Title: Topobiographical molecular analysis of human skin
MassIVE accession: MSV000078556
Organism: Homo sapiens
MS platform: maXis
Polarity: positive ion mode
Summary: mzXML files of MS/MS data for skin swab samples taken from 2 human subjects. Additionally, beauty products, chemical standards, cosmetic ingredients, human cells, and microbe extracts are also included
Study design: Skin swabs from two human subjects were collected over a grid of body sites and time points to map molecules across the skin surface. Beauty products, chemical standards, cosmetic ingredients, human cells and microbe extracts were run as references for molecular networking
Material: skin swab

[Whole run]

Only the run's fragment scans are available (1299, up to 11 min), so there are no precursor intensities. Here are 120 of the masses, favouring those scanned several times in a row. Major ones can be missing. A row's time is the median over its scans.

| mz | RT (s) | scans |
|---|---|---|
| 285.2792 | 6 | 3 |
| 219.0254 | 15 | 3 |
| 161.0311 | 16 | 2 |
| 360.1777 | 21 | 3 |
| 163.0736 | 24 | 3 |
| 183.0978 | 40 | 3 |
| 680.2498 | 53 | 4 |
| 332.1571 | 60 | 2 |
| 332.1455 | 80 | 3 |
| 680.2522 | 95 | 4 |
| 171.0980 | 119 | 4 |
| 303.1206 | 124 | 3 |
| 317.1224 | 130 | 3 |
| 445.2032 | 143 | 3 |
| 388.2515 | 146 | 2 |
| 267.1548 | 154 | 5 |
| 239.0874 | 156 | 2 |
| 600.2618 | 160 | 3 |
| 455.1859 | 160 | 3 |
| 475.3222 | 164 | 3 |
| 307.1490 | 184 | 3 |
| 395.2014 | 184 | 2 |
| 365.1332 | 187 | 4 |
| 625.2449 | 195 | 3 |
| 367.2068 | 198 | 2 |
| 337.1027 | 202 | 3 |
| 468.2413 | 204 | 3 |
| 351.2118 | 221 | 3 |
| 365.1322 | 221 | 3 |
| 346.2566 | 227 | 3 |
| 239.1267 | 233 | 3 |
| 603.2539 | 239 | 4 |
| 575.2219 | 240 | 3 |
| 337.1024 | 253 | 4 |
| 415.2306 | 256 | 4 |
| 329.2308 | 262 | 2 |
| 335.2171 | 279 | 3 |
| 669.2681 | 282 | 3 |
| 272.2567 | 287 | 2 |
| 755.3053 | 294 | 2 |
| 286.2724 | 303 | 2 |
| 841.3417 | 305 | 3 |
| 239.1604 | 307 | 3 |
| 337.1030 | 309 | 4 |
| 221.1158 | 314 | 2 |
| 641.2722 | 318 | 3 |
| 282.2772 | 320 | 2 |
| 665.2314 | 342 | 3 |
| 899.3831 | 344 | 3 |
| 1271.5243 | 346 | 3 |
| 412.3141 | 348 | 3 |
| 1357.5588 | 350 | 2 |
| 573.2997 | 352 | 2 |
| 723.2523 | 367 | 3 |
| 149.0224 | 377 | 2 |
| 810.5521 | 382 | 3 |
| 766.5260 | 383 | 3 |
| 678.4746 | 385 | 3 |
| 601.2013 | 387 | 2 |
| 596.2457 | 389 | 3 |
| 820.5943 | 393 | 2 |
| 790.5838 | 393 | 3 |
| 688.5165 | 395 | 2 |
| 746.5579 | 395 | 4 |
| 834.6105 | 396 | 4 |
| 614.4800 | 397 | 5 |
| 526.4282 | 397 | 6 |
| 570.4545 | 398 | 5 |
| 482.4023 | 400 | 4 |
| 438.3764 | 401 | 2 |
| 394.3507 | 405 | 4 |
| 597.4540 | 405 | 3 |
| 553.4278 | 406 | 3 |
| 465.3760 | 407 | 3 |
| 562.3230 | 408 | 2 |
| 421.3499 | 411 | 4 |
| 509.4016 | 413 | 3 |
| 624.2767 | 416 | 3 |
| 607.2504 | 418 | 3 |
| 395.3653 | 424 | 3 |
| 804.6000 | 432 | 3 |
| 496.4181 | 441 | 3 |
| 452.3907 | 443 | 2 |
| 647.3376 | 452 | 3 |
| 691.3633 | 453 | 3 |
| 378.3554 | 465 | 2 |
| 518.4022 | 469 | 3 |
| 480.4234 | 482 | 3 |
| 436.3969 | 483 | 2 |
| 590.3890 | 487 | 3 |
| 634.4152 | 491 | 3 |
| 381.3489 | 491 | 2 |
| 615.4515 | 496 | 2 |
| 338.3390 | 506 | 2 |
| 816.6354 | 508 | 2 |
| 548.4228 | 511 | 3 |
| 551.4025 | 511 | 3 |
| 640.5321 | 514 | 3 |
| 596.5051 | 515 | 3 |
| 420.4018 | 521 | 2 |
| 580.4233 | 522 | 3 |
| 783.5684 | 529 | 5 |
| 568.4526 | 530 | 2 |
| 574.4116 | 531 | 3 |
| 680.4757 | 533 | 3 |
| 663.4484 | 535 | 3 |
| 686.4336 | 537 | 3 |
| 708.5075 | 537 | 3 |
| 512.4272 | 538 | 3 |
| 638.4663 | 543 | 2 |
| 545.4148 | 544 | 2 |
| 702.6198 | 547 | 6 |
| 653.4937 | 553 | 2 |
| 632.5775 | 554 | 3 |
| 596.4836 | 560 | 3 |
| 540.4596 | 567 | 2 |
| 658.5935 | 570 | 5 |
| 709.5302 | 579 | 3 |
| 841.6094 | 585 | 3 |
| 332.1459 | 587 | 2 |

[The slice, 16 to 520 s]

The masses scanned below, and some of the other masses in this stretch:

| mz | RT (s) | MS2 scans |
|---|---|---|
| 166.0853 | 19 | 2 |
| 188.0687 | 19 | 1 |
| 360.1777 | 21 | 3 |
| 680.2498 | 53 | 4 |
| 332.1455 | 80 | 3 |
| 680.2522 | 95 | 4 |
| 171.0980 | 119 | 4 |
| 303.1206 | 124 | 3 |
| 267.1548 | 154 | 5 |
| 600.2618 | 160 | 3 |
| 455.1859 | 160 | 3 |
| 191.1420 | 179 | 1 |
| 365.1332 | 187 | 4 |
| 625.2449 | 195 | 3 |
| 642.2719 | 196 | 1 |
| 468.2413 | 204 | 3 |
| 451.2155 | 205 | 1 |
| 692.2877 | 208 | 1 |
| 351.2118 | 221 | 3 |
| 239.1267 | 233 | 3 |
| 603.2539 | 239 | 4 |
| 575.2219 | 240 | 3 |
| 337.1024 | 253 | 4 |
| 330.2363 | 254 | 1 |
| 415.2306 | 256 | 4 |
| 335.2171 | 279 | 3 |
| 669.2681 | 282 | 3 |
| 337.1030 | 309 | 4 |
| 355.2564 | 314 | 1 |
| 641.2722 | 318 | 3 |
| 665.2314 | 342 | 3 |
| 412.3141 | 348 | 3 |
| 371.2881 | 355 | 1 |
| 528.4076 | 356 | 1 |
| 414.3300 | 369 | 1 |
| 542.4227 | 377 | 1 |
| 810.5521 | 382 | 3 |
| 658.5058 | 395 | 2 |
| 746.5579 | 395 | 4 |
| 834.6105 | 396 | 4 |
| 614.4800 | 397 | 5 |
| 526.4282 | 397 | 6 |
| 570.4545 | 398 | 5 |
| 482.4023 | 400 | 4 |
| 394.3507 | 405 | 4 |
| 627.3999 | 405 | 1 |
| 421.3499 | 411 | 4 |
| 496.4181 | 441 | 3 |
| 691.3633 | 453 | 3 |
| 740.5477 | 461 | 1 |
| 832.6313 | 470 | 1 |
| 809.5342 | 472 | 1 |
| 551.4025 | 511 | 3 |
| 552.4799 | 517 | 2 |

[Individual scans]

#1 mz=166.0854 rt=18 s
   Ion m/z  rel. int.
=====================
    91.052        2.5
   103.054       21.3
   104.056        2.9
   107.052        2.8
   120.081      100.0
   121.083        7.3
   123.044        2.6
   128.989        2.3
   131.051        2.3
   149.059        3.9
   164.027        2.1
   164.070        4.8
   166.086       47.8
C9H11NO2, seen as [M+H]+; assigned to Phenylalanine, NC(Cc1ccccc1)C(=O)O. Likely class: Carboxylic acids and derivatives.
Structure candidates for C9H11NO2 [M+H]+, most likely first:
Phenylalanine, NC(Cc1ccccc1)C(=O)O (91%)
not listed (9%)
Annotated peaks:
166.086 C9H12NO2+ (precursor)
120.081 C8H10N+ phenylalanine immonium
103.054 C8H7+

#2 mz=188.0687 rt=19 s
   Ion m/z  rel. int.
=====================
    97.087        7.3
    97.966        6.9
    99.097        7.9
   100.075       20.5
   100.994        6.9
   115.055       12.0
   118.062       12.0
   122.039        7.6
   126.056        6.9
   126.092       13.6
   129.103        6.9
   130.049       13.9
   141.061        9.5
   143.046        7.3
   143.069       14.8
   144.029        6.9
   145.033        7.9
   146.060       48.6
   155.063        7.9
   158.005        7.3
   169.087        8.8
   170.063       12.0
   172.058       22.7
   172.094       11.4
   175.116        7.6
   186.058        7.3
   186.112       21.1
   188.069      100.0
Comes out with scan 1, and together they fit one molecule, C9H11NO2, as [M+H]+ there and [M+Na]+ here. From this scan alone: Ion formula probably C11H10NO2+. This scan alone may not settle the call.

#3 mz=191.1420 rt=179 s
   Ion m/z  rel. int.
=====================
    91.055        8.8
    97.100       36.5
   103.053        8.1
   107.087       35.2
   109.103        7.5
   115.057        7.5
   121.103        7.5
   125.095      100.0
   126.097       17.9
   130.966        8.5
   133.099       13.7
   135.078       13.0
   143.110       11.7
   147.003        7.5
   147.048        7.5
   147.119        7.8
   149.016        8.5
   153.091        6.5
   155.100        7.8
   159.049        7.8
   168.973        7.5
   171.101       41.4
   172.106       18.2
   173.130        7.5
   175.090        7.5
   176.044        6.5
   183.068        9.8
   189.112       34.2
Ion formula probably C13H19O+. May be an in-source fragment.
Annotated peaks:
173.130 C13H17+
133.099 C10H13+
125.095 C8H13O+
107.087 C8H11+
103.053 C8H7+
97.100 C7H13+
91.055 C7H7+

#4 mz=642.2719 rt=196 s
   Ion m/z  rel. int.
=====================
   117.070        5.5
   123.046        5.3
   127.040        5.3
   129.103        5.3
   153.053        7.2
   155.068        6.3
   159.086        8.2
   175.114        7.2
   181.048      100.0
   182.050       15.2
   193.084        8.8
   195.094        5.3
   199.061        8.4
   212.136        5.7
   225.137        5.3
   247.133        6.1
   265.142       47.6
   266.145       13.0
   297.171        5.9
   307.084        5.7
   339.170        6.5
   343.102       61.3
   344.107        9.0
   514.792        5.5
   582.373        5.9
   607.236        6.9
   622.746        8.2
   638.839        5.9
Ion formula probably C30H44NO14+.
Structure candidates for C30H40O14 [M+NH4]+, most likely first:
COc1cc(C(=O)OCC2OC(OC3CC4(C)COC(C)(C3)C4(O)C=CC(C)=CC(=O)O)C(O)C(O)C2O)cc(OC)c1O (21%)
not listed (79%)
Annotated peaks:
607.236 C30H39O13+
343.102 C15H19O9+
339.170 C25H23O+
307.084 C8H19O12+
265.142 C15H21O4+
247.133 C15H19O3+
193.084 C11H13O3+
181.048 C9H9O4+
155.068 C8H11O3+
153.053 C8H9O3+
127.040 C6H7O3+
117.070 C9H9+

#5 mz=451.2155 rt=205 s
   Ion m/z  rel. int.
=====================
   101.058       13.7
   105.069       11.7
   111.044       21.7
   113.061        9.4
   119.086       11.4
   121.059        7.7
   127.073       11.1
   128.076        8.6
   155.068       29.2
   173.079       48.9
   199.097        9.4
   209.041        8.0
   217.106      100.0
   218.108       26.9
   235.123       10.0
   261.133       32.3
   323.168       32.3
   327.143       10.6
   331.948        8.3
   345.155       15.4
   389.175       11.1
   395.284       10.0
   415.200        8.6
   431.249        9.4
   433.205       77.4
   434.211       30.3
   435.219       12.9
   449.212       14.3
Likely formula C20H34O11 ([M+H]+, ion C20H35O11+). Likely class: Carboxylic acids and derivatives.
Structure candidates for C20H34O11 [M+H]+, most likely first:
O=C(O)CCCCC(=O)OCCOCCOC(=O)CCCCC(=O)OCCOCCO (in silico) (6%)
O=C(CCCCC(=O)OCCOCCOC(=O)CCCCC(=O)OCCO)OCCO (in silico) (4%)
not listed (90%)
Annotated peaks:
433.205 C20H33O10+
389.175 C18H29O9+
345.155 C16H25O8+
323.168 C14H27O8+
261.133 C12H21O6+
217.106 C10H17O5+
199.097 C10H15O4+
173.079 C8H13O4+
155.068 C8H11O3+
119.086 C9H11+
113.061 C6H9O2+
111.044 C6H7O2+
105.069 C8H9+
101.058 C5H9O2+

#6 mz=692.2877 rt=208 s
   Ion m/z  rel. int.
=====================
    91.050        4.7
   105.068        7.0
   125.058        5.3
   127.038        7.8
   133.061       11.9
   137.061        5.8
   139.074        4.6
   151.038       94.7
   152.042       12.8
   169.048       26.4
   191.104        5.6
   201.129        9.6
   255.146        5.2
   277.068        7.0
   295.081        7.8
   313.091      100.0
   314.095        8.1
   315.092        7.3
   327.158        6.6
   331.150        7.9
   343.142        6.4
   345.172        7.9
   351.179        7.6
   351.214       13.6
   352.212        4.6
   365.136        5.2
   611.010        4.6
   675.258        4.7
Ion formula probably C34H46NO14+.
Structure candidates for C34H42O14 [M+NH4]+, most likely first:
COc1cc(CC(CO)C(CO)Cc2ccc(OC3OC(COC(=O)c4ccc(O)c(OC)c4)C(O)C(O)C3O)c(OC)c2)ccc1O (21%)
not listed (79%)
Annotated peaks:
675.258 C34H43O14+
365.136 C22H21O5+
352.212 C19H30NO5+
351.214 C20H31O5+
351.179 C19H27O6+
331.150 C19H23O5+
327.158 C20H23O4+
315.092 C10H19O11+
313.091 C14H17O8+
295.081 C14H15O7+
277.068 C14H13O6+
191.104 C12H15O2+
169.048 C8H9O4+
151.038 C8H7O3+
139.074 C8H11O2+
137.061 C8H9O2+
127.038 C6H7O3+
125.058 C7H9O2+
105.068 C8H9+

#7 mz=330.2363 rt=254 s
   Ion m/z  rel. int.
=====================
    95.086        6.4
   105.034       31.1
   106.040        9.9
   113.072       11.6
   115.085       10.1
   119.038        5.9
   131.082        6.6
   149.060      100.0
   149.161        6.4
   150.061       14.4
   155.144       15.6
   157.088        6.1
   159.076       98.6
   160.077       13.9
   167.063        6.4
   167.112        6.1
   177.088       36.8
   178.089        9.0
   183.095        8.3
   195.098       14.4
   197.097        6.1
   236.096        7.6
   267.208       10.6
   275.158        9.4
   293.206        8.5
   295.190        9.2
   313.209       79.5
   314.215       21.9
Likely formula C16H31N3O4 ([M+H]+, ion C16H32N3O4+).
Structure candidates for C16H31N3O4 [M+H]+, most likely first:
5-(carbamoylamino)-2-(decanoylamino)pentanoic acid, CCCCCCCCCC(=O)NC(CCCNC(N)=O)C(=O)O (in silico) (11%)
not listed (89%)
Annotated peaks:
313.209 C16H29N2O4+
267.208 C15H27N2O2+
159.076 C6H11N2O3+
149.060 C9H9O2+
131.082 C5H11N2O2+
115.085 C5H11N2O+
113.072 C5H9N2O+
106.040 C5H4N3+
105.034 C7H5O+
95.086 C7H11+

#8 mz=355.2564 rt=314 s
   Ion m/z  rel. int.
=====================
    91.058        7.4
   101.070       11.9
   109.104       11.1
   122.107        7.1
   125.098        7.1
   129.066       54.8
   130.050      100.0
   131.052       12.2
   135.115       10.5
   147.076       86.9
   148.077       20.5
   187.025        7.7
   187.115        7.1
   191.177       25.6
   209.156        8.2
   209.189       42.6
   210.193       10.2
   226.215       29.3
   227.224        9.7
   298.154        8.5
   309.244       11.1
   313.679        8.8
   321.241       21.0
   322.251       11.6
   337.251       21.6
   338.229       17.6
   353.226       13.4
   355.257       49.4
Likely the lipid FA 14:1 amide of glutamine (C19H34N2O4, [M+H]+).
Annotated peaks:
355.257 C19H35N2O4+ (precursor)
338.229 C19H32NO4+
226.215 C14H28NO+
209.189 C14H25O+
191.177 C14H23+
147.076 C5H11N2O3+
135.115 C10H15+
130.050 C5H8NO3+
129.066 C5H9N2O2+
101.070 C4H9N2O+

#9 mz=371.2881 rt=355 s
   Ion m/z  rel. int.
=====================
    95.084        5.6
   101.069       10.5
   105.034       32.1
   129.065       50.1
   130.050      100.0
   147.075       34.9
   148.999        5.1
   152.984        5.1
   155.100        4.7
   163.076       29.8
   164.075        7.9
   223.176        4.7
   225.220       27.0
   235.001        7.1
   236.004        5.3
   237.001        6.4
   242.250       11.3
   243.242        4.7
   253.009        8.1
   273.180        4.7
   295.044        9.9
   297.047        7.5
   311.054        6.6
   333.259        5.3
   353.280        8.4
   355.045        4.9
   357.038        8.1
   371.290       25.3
Ion formula C20H39N2O4+; adduct and structure open.
Annotated peaks:
371.290 C20H39N2O4+ (precursor)
353.280 C20H37N2O3+
273.180 C13H25N2O4+
243.242 C14H31N2O+
225.220 C15H29O+
163.076 C10H11O2+
147.075 C5H11N2O3+
130.050 C5H8NO3+
129.065 C5H9N2O2+
105.034 C7H5O+
101.069 C4H9N2O+
95.084 C7H11+

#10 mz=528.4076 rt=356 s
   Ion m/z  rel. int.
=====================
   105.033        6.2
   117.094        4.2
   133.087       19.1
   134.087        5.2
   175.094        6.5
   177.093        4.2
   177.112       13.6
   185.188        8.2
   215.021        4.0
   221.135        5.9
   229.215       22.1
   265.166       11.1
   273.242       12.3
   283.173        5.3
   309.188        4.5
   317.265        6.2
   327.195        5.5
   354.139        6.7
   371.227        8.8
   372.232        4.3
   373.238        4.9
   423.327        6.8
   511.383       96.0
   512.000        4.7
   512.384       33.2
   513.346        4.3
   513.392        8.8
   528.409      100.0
Likely formula C26H54O9 ([M+NH4]+, ion C26H58NO9+). Likely class: Organooxygen compounds.
Structure candidates for C26H54O9 [M+NH4]+, most likely first:
CCCCCCCCCCOCCOCCOCCOCCOCCOCCOCCOCCO (48%)
CC(C)CCCCCCCOCCOCCOCCOCCOCCOCCOCCOCCO (5%)
CCCCCC(CCC)COCCOCCOCCOCCOCCOCCOCCOCCO (4%)
not listed (43%)
Annotated peaks:
528.409 C26H58NO9+ (precursor)
511.383 C26H55O9+
423.327 C22H47O7+
371.227 C16H35O9+
283.173 C12H27O7+
273.242 C16H33O3+
229.215 C14H29O2+
221.135 C10H21O5+
185.188 C12H25O+
177.112 C8H17O4+
175.094 C8H15O4+
133.087 C6H13O3+
105.033 C7H5O+

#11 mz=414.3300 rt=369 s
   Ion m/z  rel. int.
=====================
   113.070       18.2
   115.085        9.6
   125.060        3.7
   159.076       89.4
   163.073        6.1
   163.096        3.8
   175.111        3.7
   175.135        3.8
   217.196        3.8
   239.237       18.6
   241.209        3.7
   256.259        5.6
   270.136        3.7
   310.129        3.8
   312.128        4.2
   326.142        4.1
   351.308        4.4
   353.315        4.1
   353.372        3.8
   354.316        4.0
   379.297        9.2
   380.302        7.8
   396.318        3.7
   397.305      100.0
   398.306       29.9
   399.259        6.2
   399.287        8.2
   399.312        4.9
Likely formula C22H43N3O4 ([M+H]+, ion C22H44N3O4+). Likely class: Carboxylic acids and derivatives.
Structure candidates for C22H43N3O4 [M+H]+, most likely first:
Citrulline-C16:0, CCCCCCCCCCCCCCCC(=O)NC(CCCNC(N)=O)C(=O)O (in silico) (17%)
not listed (83%)
Annotated peaks:
397.305 C22H41N2O4+
379.297 C22H39N2O3+
353.315 C21H41N2O2+
239.237 C16H31O+
159.076 C6H11N2O3+
115.085 C5H11N2O+
113.070 C5H9N2O+

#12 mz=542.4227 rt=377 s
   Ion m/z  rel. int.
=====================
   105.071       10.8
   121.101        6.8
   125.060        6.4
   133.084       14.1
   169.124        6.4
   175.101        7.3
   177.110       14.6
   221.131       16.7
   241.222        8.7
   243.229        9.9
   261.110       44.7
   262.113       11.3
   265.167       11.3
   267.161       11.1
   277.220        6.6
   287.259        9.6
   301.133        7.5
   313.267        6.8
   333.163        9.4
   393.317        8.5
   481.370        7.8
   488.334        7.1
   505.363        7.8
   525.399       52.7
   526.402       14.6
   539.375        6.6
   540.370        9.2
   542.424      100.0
Ion formula C27H60NO9+; adduct and structure open. Likely class: Organooxygen compounds. This scan alone may not settle the call.
Annotated peaks:
542.424 C27H60NO9+ (precursor)
525.399 C27H57O9+
481.370 C25H53O8+
393.317 C21H45O6+
287.259 C17H35O3+
243.229 C15H31O2+
221.131 C17H17+
177.110 C8H17O4+
133.084 C6H13O3+
125.060 C7H9O2+
121.101 C9H13+
105.071 C8H9+

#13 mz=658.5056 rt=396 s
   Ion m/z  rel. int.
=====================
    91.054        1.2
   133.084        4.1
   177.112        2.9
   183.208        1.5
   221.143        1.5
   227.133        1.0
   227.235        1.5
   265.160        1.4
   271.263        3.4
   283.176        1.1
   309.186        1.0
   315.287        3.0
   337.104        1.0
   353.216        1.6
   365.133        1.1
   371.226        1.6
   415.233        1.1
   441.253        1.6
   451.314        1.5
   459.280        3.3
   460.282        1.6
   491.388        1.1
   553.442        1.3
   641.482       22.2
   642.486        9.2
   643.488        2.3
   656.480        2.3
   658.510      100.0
Likely formula C33H68O11 ([M+NH4]+, ion C33H72NO11+). Likely class: Organooxygen compounds.
Structure candidates for C33H68O11 [M+NH4]+, most likely first:
C13-Alcohol-10-ethoxylate, CCCCCCCCCCCCCOCCOCCOCCOCCOCCOCCOCCOCCOCCOCCO (41%)
CC(C)CCCCCCCCCCOCCOCCOCCOCCOCCOCCOCCOCCOCCOCCO (11%)
not listed (48%)
Annotated peaks:
658.510 C33H72NO11+ (precursor)
641.482 C33H69O11+
459.280 C20H43O11+
371.226 C16H35O9+
353.216 C16H33O8+
315.287 C19H39O3+
283.176 C12H27O7+
271.263 C17H35O2+
227.235 C15H31O+
183.208 C13H27+
177.112 C8H17O4+
133.084 C6H13O3+
91.054 C7H7+

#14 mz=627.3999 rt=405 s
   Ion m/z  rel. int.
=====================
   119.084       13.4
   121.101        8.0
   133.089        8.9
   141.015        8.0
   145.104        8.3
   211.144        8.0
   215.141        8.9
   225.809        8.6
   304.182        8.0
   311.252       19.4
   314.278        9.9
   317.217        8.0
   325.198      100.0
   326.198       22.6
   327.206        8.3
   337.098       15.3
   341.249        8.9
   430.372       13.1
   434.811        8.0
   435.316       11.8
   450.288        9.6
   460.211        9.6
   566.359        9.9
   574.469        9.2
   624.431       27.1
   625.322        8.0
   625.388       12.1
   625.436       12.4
Ion formula probably C32H60NaO10+. Another ion of the same compound would help confirm this.
Annotated peaks:
341.249 C23H33O2+
311.252 C17H36NaO3+
141.015 C4H6NaO4+
121.101 C9H13+

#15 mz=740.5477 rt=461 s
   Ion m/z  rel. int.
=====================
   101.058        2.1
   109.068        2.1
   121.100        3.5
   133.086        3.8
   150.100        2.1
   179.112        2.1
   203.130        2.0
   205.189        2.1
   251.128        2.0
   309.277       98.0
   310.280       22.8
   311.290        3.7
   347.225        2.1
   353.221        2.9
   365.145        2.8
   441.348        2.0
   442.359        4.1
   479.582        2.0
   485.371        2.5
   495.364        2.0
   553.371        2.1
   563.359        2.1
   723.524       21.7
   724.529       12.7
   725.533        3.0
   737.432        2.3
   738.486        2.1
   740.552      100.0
Likely formula C38H74O12 ([M+NH4]+, ion C38H78NO12+). Likely class: Fatty Acyls.
Structure candidates for C38H74O12 [M+NH4]+, most likely first:
CCCCCCCCC=CCCCCCCCC(=O)OCCOCCOCCOCCOCCOCCOCCOCCOCCOCCO (in silico) (19%)
not listed (81%)
Annotated peaks:
740.552 C38H78NO12+ (precursor)
723.524 C38H75O12+
309.277 C20H37O2+

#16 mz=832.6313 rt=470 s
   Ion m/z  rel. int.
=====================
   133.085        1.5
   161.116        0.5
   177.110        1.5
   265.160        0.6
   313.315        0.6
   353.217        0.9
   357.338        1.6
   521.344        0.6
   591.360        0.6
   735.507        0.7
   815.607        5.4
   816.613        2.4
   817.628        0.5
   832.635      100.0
Ion formula C42H90NO14+; adduct and structure open. Likely class: Organooxygen compounds.
Annotated peaks:
832.635 C42H90NO14+ (precursor)
815.607 C42H87O14+
591.360 C26H55O14+
353.217 C16H33O8+
265.160 C19H21O+
177.110 C8H17O4+
161.116 C8H17O3+
133.085 C6H13O3+

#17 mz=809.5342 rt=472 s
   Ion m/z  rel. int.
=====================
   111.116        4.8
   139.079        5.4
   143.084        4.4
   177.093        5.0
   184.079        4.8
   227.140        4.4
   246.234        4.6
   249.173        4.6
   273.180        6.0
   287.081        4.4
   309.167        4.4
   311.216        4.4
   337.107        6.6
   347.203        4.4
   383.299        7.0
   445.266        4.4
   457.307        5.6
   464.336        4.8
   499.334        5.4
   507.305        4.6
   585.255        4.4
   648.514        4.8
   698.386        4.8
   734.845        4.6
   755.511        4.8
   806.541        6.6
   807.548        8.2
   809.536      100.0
Ion formula probably C40H82KO13+. Another ion of the same compound would help confirm this.

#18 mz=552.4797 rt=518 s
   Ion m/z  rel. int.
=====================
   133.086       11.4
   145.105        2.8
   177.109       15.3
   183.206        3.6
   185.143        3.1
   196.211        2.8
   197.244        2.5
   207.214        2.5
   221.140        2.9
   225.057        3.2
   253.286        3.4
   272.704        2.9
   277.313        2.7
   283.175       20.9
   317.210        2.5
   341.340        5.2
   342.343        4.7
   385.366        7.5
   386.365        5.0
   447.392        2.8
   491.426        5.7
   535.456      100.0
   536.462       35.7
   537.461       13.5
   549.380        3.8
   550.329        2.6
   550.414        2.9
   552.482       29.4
Likely formula C30H62O7 ([M+NH4]+, ion C30H66NO7+). Likely class: Organooxygen compounds.
Structure candidates for C30H62O7 [M+NH4]+, most likely first:
CCCCCCCCCCCCCCCCCCOCCOCCOCCOCCOCCOCCO (49%)
not listed (51%)
Annotated peaks:
552.482 C30H66NO7+ (precursor)
535.456 C30H63O7+
491.426 C28H59O6+
283.175 C12H27O7+

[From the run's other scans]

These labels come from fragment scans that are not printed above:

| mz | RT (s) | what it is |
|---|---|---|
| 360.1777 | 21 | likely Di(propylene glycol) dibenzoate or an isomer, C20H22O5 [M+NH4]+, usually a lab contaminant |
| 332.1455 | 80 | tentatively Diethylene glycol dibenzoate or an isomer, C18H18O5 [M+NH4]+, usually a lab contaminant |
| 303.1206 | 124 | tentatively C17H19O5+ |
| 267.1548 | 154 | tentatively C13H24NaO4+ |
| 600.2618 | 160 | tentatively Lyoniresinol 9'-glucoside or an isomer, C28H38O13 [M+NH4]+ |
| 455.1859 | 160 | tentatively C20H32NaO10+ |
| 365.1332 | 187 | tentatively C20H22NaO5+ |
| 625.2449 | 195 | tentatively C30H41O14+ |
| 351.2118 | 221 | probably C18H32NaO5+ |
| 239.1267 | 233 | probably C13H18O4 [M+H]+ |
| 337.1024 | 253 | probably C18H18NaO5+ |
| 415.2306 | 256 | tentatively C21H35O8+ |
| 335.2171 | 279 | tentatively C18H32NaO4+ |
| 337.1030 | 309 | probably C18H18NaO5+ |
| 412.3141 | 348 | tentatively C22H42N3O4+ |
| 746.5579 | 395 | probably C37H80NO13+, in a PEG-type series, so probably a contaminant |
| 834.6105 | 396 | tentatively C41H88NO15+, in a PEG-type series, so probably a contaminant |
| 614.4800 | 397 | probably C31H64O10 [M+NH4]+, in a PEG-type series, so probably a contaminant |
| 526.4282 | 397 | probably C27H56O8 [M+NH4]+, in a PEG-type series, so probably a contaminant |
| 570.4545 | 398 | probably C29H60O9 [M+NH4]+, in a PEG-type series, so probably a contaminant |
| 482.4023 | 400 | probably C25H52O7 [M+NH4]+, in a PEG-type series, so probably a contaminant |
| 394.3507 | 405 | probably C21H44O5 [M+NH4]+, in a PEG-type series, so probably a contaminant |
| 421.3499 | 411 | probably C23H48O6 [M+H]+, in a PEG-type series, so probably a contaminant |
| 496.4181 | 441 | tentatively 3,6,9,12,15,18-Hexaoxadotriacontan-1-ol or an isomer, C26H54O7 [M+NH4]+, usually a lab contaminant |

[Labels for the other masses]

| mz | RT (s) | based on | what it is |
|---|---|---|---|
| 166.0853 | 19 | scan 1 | Phenylalanine, C9H11NO2 [M+H]+ |
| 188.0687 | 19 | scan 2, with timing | tentatively C11H10NO2+, though it may just be [M+Na]+ of the molecule that gives 166.0853 (Phenylalanine) |
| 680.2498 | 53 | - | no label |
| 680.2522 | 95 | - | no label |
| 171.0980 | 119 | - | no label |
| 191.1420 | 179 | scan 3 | tentatively C13H19O+ |
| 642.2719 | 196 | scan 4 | tentatively C30H44NO14+ |
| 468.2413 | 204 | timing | probably [M+NH4]+ of the molecule that gives 451.2155 (C20H34O11) |
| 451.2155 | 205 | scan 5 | probably C20H34O11 [M+H]+ |
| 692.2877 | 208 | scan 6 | tentatively C34H46NO14+ |
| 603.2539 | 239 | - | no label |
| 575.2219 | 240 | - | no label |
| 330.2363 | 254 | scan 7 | probably C16H31N3O4 [M+H]+ |
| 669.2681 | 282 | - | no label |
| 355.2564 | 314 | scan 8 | likely FA 14:1 amide of glutamine, C19H34N2O4 [M+H]+ |
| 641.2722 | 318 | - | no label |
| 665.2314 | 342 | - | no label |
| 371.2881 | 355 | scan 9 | C20H39N2O4+ |
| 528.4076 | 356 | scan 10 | probably C26H54O9 [M+NH4]+ |
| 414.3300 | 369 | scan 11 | probably C22H43N3O4 [M+H]+ |
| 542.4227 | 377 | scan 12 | probably C27H60NO9+ |
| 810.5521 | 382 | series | likely an ethoxylated polymer, in a series 44.026 Da apart in neutral mass |
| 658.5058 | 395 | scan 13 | probably C33H68O11 [M+NH4]+, in a PEG-type series, so probably a contaminant |
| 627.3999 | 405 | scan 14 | tentatively C32H60NaO10+ |
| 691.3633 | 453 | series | likely an ethoxylated polymer, in a series 44.026 Da apart in neutral mass |
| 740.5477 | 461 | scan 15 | probably C38H74O12 [M+NH4]+ |
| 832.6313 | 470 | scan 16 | C42H90NO14+ |
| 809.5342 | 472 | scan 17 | tentatively C40H82KO13+ |
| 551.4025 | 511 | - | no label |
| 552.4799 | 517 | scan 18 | probably C30H62O7 [M+NH4]+, in a PEG-type series, so probably a contaminant |

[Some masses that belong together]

- At 205 s, 2 masses probably come from one molecule, C20H34O11: 451.2155 [M+H]+ and 468.2413 [M+NH4]+.